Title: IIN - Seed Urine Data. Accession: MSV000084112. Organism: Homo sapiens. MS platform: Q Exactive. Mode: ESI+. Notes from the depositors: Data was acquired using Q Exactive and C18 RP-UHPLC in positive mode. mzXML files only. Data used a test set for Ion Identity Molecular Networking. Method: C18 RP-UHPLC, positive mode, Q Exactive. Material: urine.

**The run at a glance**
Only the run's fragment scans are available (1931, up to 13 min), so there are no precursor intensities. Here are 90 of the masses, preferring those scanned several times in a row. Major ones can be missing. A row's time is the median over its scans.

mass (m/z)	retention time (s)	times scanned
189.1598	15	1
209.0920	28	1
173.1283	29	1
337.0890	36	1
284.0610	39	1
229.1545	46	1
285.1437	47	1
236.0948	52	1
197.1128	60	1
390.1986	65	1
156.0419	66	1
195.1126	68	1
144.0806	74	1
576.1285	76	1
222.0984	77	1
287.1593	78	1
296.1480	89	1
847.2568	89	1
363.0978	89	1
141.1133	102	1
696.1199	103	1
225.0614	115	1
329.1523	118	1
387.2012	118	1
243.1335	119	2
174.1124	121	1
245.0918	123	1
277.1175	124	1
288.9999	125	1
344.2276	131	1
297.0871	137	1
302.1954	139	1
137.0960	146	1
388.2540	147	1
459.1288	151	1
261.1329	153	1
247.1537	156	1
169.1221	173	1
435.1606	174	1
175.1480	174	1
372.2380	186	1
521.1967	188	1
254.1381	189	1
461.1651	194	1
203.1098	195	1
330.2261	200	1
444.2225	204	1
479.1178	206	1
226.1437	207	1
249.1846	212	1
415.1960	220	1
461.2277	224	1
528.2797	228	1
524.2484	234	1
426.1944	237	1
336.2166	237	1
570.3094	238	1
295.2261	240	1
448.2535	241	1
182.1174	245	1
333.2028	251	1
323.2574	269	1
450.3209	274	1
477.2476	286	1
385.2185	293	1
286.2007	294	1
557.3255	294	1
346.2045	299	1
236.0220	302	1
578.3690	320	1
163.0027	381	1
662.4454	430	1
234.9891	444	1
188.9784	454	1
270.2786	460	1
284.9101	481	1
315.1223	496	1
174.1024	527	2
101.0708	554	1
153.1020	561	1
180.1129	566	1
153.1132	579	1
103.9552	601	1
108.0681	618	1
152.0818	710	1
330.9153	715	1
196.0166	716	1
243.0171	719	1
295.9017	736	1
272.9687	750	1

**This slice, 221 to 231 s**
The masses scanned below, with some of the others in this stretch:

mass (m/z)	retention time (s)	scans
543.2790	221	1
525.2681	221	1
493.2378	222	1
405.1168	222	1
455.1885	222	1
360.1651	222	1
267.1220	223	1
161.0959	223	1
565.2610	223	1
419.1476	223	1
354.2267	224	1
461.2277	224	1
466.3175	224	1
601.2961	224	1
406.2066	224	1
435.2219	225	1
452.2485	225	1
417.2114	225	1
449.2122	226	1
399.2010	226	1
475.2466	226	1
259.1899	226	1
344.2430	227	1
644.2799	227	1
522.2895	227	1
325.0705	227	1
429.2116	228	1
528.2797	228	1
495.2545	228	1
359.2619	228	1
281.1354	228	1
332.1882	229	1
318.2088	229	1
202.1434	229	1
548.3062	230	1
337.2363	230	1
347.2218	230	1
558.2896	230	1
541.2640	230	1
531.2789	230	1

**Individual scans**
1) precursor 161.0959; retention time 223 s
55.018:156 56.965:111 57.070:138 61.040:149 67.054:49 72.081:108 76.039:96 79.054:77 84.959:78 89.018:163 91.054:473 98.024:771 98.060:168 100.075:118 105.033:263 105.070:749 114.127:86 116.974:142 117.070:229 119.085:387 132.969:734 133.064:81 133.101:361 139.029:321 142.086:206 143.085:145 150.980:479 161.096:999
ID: Ion formula probably C11H13O+.

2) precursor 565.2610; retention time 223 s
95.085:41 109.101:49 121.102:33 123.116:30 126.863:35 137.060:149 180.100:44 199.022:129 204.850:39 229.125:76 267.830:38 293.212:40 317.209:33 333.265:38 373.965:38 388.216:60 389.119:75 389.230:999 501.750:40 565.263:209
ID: Ion formula probably C27H42NaO11+. Confidence 0.80.
Structure candidates for C27H42O11 [M+Na]+, most likely first: CC12CCC(O)CC1CCC1C2C(O)CC2(C)C1CCC2(O)C(=O)COC1OC(C(=O)O)C(O)C(O)C1O: 0.15; other: 0.85
Peaks: 95.085: C7H11+; 109.101: C8H13+; 137.060: C8H9O2+; 199.022: C6H8NaO6+; 389.119: C18H22NaO8+ loss of C9H20O3; 389.230: C21H34NaO5+ loss of C6H8O6; 565.263: precursor

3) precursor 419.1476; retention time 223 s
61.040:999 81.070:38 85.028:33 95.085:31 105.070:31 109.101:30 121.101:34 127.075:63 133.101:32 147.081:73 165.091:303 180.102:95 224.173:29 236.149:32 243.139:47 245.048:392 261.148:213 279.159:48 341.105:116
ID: Tentative formulas, best first: C17H27N2O8S+ 0.60. Assuming C17H27N2O8S+: assigned product ions: 341.105 C16H21O6S+, 279.159 C16H23O4+, 261.148 C16H21O3+, 245.048 C10H13O5S+, 243.139 C16H19O2+, 180.102 C10H14NO2+, 165.091 C10H13O2+, 147.081 C10H11O+, 127.075 C7H11O2+.

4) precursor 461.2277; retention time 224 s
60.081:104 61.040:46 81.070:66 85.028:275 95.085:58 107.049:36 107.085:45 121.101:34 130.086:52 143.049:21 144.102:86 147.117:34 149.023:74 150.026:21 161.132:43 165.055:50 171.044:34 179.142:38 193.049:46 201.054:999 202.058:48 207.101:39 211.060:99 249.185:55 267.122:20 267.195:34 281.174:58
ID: Tentative formulas, best first: C24H33N2O7+ 0.56. Assuming C24H33N2O7+: assigned product ions: 281.174 C16H25O4+, 249.185 C16H25O2+, 211.060 C10H11O5+, 201.054 C12H9O3+, 193.049 C10H9O4+, 165.055 C9H9O3+, 161.132 C12H17+, 149.023 C8H5O3+, 144.102 C7H14NO2+, 130.086 C6H12NO2+, 107.085 C8H11+, 95.085 C7H11+, 85.028 C4H5O2+, 81.070 C6H9+, 60.081 C3H10N+.

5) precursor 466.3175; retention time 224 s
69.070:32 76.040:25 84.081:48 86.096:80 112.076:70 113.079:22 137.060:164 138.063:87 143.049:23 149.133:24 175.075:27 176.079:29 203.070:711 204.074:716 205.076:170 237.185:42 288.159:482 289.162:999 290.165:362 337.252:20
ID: Ion formula probably C26H44NO6+. A better scan would help confirm this.

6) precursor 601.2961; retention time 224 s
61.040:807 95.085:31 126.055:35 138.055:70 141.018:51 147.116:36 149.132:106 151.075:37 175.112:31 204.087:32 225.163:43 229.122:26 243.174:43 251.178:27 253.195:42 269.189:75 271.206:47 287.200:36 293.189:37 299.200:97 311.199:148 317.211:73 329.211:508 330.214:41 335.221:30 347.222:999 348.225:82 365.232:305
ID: Tentative formulas, best first: C28H45N2O12+ 0.24. By mass alone: 149.132 C11H17+, 138.055 C7H8NO2+.

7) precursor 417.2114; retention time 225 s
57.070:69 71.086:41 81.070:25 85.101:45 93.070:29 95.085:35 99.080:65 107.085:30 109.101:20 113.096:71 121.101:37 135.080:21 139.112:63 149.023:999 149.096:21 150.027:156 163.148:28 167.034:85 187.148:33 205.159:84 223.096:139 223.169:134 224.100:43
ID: Ion formula probably C20H33O9+. Confidence 0.81.
Peaks: 57.070: C4H9+; 71.086: C5H11+; 85.101: C6H13+; 99.080: C6H11O+; 113.096: C7H13O+; 139.112: C9H15O+; 149.023: C8H5O3+; 167.034: C8H7O4+; 205.159: C14H21O+; 223.096: C12H15O4+ loss of C8H18O5; 223.169: C14H23O2+ loss of C6H10O7

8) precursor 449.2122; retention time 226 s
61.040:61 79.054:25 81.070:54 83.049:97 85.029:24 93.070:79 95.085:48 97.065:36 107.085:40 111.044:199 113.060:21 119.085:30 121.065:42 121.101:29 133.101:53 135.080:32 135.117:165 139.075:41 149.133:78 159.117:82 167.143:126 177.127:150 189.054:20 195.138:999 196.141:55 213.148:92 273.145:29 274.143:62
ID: Tentative formulas, best first: C19H33N2O10+ 0.78. Assuming C19H33N2O10+: fragments: 274.143 C16H20NO3+, 213.148 C12H21O3+, 195.138 C12H19O2+, 177.127 C12H17O+, 167.143 C11H19O+, 159.117 C12H15+, 149.133 C11H17+, 139.075 C8H11O2+, 135.117 C10H15+, 133.101 C10H13+, 121.065 C8H9O+, 111.044 C6H7O2+, 95.085 C7H11+, 93.070 C7H9+, 83.049 C5H7O+, 81.070 C6H9+.

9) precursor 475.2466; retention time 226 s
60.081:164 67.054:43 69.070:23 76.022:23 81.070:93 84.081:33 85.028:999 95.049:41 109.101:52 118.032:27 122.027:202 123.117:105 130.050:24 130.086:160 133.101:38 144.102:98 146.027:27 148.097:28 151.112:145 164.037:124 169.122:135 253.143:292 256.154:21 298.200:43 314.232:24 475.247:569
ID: Likely formula C22H38N2O7S ([M+H]+, ion C22H39N2O7S+). Confidence 0.79.
Structure candidates for C22H38N2O7S [M+H]+, most likely first: CCCCCC=CC(CC(=O)OC(CC(=O)[O-])C[N+](C)(C)C)SCC(NC(C)=O)C(=O)O (in silico): 0.15; other: 0.85
Peaks: 60.081: C3H10N+; 67.054: C5H7+; 81.070: C6H9+; 85.028: C4H5O2+; 95.049: C6H7O+; 109.101: C8H13+; 122.027: C3H8NO2S+; 123.117: C9H15+; 130.086: C6H12NO2+; 144.102: C7H14NO2+; 151.112: C10H15O+; 164.037: C5H10NO3S+; 169.122: C10H17O2+; 253.143: C14H21O4+; 298.200: C16H28NO4+ loss of C6H11NO3S; 475.247: precursor

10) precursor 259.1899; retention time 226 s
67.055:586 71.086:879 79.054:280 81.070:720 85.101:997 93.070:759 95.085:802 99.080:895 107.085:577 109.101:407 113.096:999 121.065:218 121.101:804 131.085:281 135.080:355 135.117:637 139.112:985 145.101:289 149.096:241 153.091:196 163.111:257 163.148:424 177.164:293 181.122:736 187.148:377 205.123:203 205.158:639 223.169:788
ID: Formula C14H26O4 ([M+H]+), rings plus double bonds: 2. No structure assigned.
Peaks: 67.055: C5H7+ loss of C9H20O4; 71.086: C5H11+ loss of C9H16O4; 79.054: C6H7+; 81.070: C6H9+ loss of C8H18O4; 85.101: C6H13+ loss of C8H14O4; 93.070: C7H9+; 95.085: C7H11+ loss of C7H16O4; 99.080: C6H11O+ loss of C8H16O3; 107.085: C8H11+; 109.101: C8H13+ loss of C6H14O4; 113.096: C7H13O+ loss of C7H14O3; 121.065: C8H9O+; 121.101: C9H13+; 131.085: C10H11+; 135.080: C9H11O+; 135.117: C10H15+; 139.112: C9H15O+ loss of C5H12O3; 145.101: C11H13+; 163.111: C11H15O+; 163.148: C12H19+; 177.164: C13H21+; 181.122: C11H17O2+; 187.148: C14H19+; 205.158: C14H21O+ loss of 3 H2O; 223.169: C14H23O2+ loss of 2 H2O

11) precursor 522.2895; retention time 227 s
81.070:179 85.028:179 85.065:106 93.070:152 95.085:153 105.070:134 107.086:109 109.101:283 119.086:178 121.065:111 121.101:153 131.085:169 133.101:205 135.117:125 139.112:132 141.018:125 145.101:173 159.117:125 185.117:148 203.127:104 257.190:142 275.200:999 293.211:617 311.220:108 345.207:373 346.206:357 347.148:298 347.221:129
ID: Likely formula C24H40O11 ([M+NH4]+, ion C24H44NO11+). Confidence 0.97.
Peaks: 81.070: C6H9+; 85.028: C4H5O2+; 85.065: C5H9O+; 93.070: C7H9+; 95.085: C7H11+; 105.070: C8H9+; 107.086: C8H11+; 109.101: C8H13+; 119.086: C9H11+; 121.065: C8H9O+; 121.101: C9H13+; 131.085: C10H11+; 133.101: C10H13+; 135.117: C10H15+; 139.112: C9H15O+; 141.018: C6H5O4+; 145.101: C11H13+; 159.117: C12H15+; 185.117: C10H17O3+; 203.127: C10H19O4+; 257.190: C18H25O+; 275.200: C18H27O2+; 293.211: C18H29O3+; 311.220: C18H31O4+; 345.207: C21H29O4+; 347.221: C21H31O4+

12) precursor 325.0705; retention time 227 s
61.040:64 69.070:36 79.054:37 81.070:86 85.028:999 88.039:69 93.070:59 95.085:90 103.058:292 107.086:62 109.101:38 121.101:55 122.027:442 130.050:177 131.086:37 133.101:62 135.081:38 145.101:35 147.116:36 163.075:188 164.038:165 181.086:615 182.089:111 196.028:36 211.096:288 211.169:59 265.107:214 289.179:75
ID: [M+H]+ of C11H20N2O3S3; best candidate, uncertain: CSCCCCNC(=S)SCC(NC(C)=O)C(=O)O. A better scan would help confirm this. Confidence 0.58.
Structure candidates for C11H20N2O3S3 [M+H]+, most likely first: CSCCCCNC(=S)SCC(NC(C)=O)C(=O)O: 0.58; other: 0.42
Peaks: 81.070: C6H9+; 85.028: C4H5O2+; 88.039: C3H6NO2+; 93.070: C7H9+; 95.085: C7H11+; 103.058: C5H11S+; 107.086: C8H11+; 121.101: C9H13+; 122.027: C3H8NO2S+; 130.050: C5H8NO3+ loss of C6H13NS3; 133.101: C10H13+; 163.075: C10H11O2+; 164.038: C5H10NO3S+ loss of C6H11NS2

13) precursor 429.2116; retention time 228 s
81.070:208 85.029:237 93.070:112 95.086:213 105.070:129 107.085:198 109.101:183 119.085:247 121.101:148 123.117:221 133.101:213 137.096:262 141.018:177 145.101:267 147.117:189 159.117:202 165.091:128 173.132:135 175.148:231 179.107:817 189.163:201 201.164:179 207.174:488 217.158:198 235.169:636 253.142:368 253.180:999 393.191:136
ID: Likely formula C21H32O9 ([M+H]+, ion C21H33O9+). Confidence 0.90.
Peaks: 81.070: C6H9+; 85.029: C4H5O2+; 93.070: C7H9+; 95.086: C7H11+; 105.070: C8H9+; 107.085: C8H11+; 109.101: C8H13+; 119.085: C9H11+; 121.101: C9H13+; 123.117: C9H15+; 133.101: C10H13+; 137.096: C9H13O+; 141.018: C6H5O4+; 145.101: C11H13+; 147.117: C11H15+; 159.117: C12H15+; 165.091: C10H13O2+; 173.132: C13H17+; 175.148: C13H19+; 179.107: C11H15O2+; 189.163: C14H21+; 201.164: C15H21+; 207.174: C14H23O+; 217.158: C15H21O+; 235.169: C15H23O2+ loss of C6H10O7; 253.180: C15H25O3+ loss of C6H8O6; 393.191: C21H29O7+ loss of 2 H2O

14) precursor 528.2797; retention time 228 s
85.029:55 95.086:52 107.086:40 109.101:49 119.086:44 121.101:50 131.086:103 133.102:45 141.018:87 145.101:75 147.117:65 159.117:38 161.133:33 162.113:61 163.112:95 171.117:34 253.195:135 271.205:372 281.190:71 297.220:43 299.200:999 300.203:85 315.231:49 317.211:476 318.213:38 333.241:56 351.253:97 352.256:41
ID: Likely formula C26H38O10 ([M+NH4]+, ion C26H42NO10+). Confidence 0.70.
Peaks: 85.029: C4H5O2+; 95.086: C7H11+; 107.086: C8H11+; 109.101: C8H13+; 119.086: C9H11+; 121.101: C9H13+; 131.086: C10H11+; 133.102: C10H13+; 141.018: C6H5O4+; 145.101: C11H13+; 147.117: C11H15+; 162.113: C7H16NO3+; 163.112: C11H15O+; 253.195: C19H25+; 271.205: C19H27O+; 281.190: C20H25O+; 297.220: C21H29O+; 299.200: C20H27O2+; 315.231: C21H31O2+; 317.211: C20H29O3+; 333.241: C21H33O3+ loss of C5H9NO7; 351.253: C21H35O4+ loss of C5H7NO6

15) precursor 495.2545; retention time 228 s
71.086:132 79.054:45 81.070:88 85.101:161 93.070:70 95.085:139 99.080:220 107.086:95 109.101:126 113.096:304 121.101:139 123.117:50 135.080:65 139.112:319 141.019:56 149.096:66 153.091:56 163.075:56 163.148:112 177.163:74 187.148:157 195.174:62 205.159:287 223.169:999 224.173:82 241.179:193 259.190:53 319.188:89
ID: By mass alone: 163.148 C12H19+, 149.096 C10H13O+, 141.019 C6H5O4+, 139.112 C9H15O+, 135.080 C9H11O+, 123.117 C9H15+, 121.101 C9H13+, 113.096 C7H13O+, 109.101 C8H13+, 107.086 C8H11+, 99.080 C6H11O+, 95.085 C7H11+, 93.070 C7H9+, 85.101 C6H13+, 81.070 C6H9+, 71.086 C5H11+.

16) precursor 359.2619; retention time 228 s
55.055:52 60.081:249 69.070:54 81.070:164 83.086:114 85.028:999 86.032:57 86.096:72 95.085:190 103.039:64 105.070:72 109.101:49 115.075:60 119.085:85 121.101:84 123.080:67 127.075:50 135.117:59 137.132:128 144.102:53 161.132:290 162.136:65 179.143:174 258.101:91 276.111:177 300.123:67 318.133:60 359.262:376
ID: By mass alone: 144.102 C7H14NO2+, 137.132 C10H17+, 135.117 C10H15+, 127.075 C7H11O2+, 123.080 C8H11O+, 121.101 C9H13+, 119.085 C9H11+, 115.075 C6H11O2+, 105.070 C8H9+, 103.039 C4H7O3+, 95.085 C7H11+, 86.096 C5H12N+, 85.028 C4H5O2+, 83.086 C6H11+, 81.070 C6H9+, 69.070 C5H9+, 60.081 C3H10N+, 55.055 C4H7+.

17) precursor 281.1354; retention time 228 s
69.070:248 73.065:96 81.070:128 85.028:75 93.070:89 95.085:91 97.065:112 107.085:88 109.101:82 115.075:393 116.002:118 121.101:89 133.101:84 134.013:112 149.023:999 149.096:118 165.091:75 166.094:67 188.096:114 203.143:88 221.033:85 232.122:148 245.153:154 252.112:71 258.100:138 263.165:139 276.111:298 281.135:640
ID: Ion formula probably C13H22NaO5+. This ion alone may not settle the call.

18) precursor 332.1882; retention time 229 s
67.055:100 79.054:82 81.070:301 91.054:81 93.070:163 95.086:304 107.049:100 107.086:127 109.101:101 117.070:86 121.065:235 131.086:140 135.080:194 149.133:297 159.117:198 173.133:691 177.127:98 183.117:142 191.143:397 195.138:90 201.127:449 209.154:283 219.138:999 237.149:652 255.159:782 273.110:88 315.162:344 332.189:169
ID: The ion is C16H30NO4S+. Confidence 0.90.
Peaks: 67.055: C5H7+; 79.054: C6H7+; 81.070: C6H9+; 91.054: C7H7+; 93.070: C7H9+; 95.086: C7H11+; 107.049: C7H7O+; 107.086: C8H11+; 109.101: C8H13+; 117.070: C9H9+; 121.065: C8H9O+; 131.086: C10H11+; 135.080: C9H11O+; 149.133: C11H17+ loss of C5H13NO4S; 159.117: C12H15+; 173.133: C13H17+; 177.127: C12H17O+; 183.117: C14H15+; 191.143: C13H19O+; 195.138: C12H19O2+ loss of C4H11NO2S; 201.127: C14H17O+; 209.154: C13H21O2+ loss of C3H9NO2S; 219.138: C14H19O2+; 237.149: C14H21O3+; 255.159: C14H23O4+ loss of C2H7NS; 315.162: C16H27O4S+ loss of NH3; 332.189: precursor

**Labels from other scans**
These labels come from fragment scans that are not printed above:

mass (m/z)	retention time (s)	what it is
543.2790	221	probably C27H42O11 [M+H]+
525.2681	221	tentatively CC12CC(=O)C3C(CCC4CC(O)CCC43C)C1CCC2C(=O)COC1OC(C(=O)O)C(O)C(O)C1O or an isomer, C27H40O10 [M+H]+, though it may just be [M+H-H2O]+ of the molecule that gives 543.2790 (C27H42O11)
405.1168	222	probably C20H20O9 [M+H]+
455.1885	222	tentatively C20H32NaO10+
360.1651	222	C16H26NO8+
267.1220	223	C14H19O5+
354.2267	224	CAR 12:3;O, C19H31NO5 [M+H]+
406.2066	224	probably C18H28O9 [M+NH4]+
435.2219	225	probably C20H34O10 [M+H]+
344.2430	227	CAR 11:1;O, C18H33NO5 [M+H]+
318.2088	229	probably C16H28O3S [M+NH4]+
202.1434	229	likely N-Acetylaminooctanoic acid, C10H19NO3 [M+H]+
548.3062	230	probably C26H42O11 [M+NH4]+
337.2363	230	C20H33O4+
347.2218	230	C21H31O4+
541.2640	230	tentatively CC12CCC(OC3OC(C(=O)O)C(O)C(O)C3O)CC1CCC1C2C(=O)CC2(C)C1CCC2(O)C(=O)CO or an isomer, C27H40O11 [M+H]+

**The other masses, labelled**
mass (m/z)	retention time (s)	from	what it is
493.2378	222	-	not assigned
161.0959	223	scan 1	tentatively C11H13O+
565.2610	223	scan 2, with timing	probably [M+Na]+ of the molecule that gives 543.2790 (C27H42O11)
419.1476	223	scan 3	not assigned
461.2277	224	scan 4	not assigned
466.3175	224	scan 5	tentatively C26H44NO6+
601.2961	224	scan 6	not assigned
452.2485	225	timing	probably [M+NH4]+ of the molecule that gives 435.2219 (C20H34O10)
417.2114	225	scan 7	tentatively C20H33O9+
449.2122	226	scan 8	not assigned
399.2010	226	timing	probably [M+H-2H2O]+ of the molecule that gives 435.2219 (C20H34O10)
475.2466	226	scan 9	probably C22H38N2O7S [M+H]+
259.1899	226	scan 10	probably C14H26O4 [M+H]+
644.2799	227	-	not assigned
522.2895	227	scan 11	probably C24H40O11 [M+NH4]+
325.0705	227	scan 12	tentatively CSCCCCNC(=S)SCC(NC(C)=O)C(=O)O, C11H20N2O3S3 [M+H]+
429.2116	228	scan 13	probably C21H32O9 [M+H]+
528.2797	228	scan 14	probably C26H38O10 [M+NH4]+
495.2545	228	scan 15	not assigned
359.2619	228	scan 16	not assigned
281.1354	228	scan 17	tentatively C13H22NaO5+
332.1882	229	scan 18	C16H30NO4S+
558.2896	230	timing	probably [M+NH4]+ of the molecule that gives 541.2640 (C27H40O11)
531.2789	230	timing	probably [M+H]+ of the molecule that gives 548.3062 (C26H42O11)

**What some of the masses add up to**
- At 221 s, 2 masses probably come from one molecule, C27H42O11: 543.2790 [M+H]+ and 565.2610 [M+Na]+.
- At 225 s, 3 masses probably come from one molecule, C20H34O10: 435.2219 [M+H]+, 452.2485 [M+NH4]+ and 399.2010 [M+H-2H2O]+.
- At 230 s, 2 masses probably come from one molecule, C26H42O11: 548.3062 [M+NH4]+ and 531.2789 [M+H]+.
- At 230 s, 2 masses probably come from one molecule, tentatively CC12CCC(OC3OC(C(=O)O)C(O)C(O)C3O)CC1CCC1C2C(=O)CC2(C)C1CCC2(O)C(=O)CO or an isomer (C27H40O11): 541.2640 [M+H]+ and 558.2896 [M+NH4]+.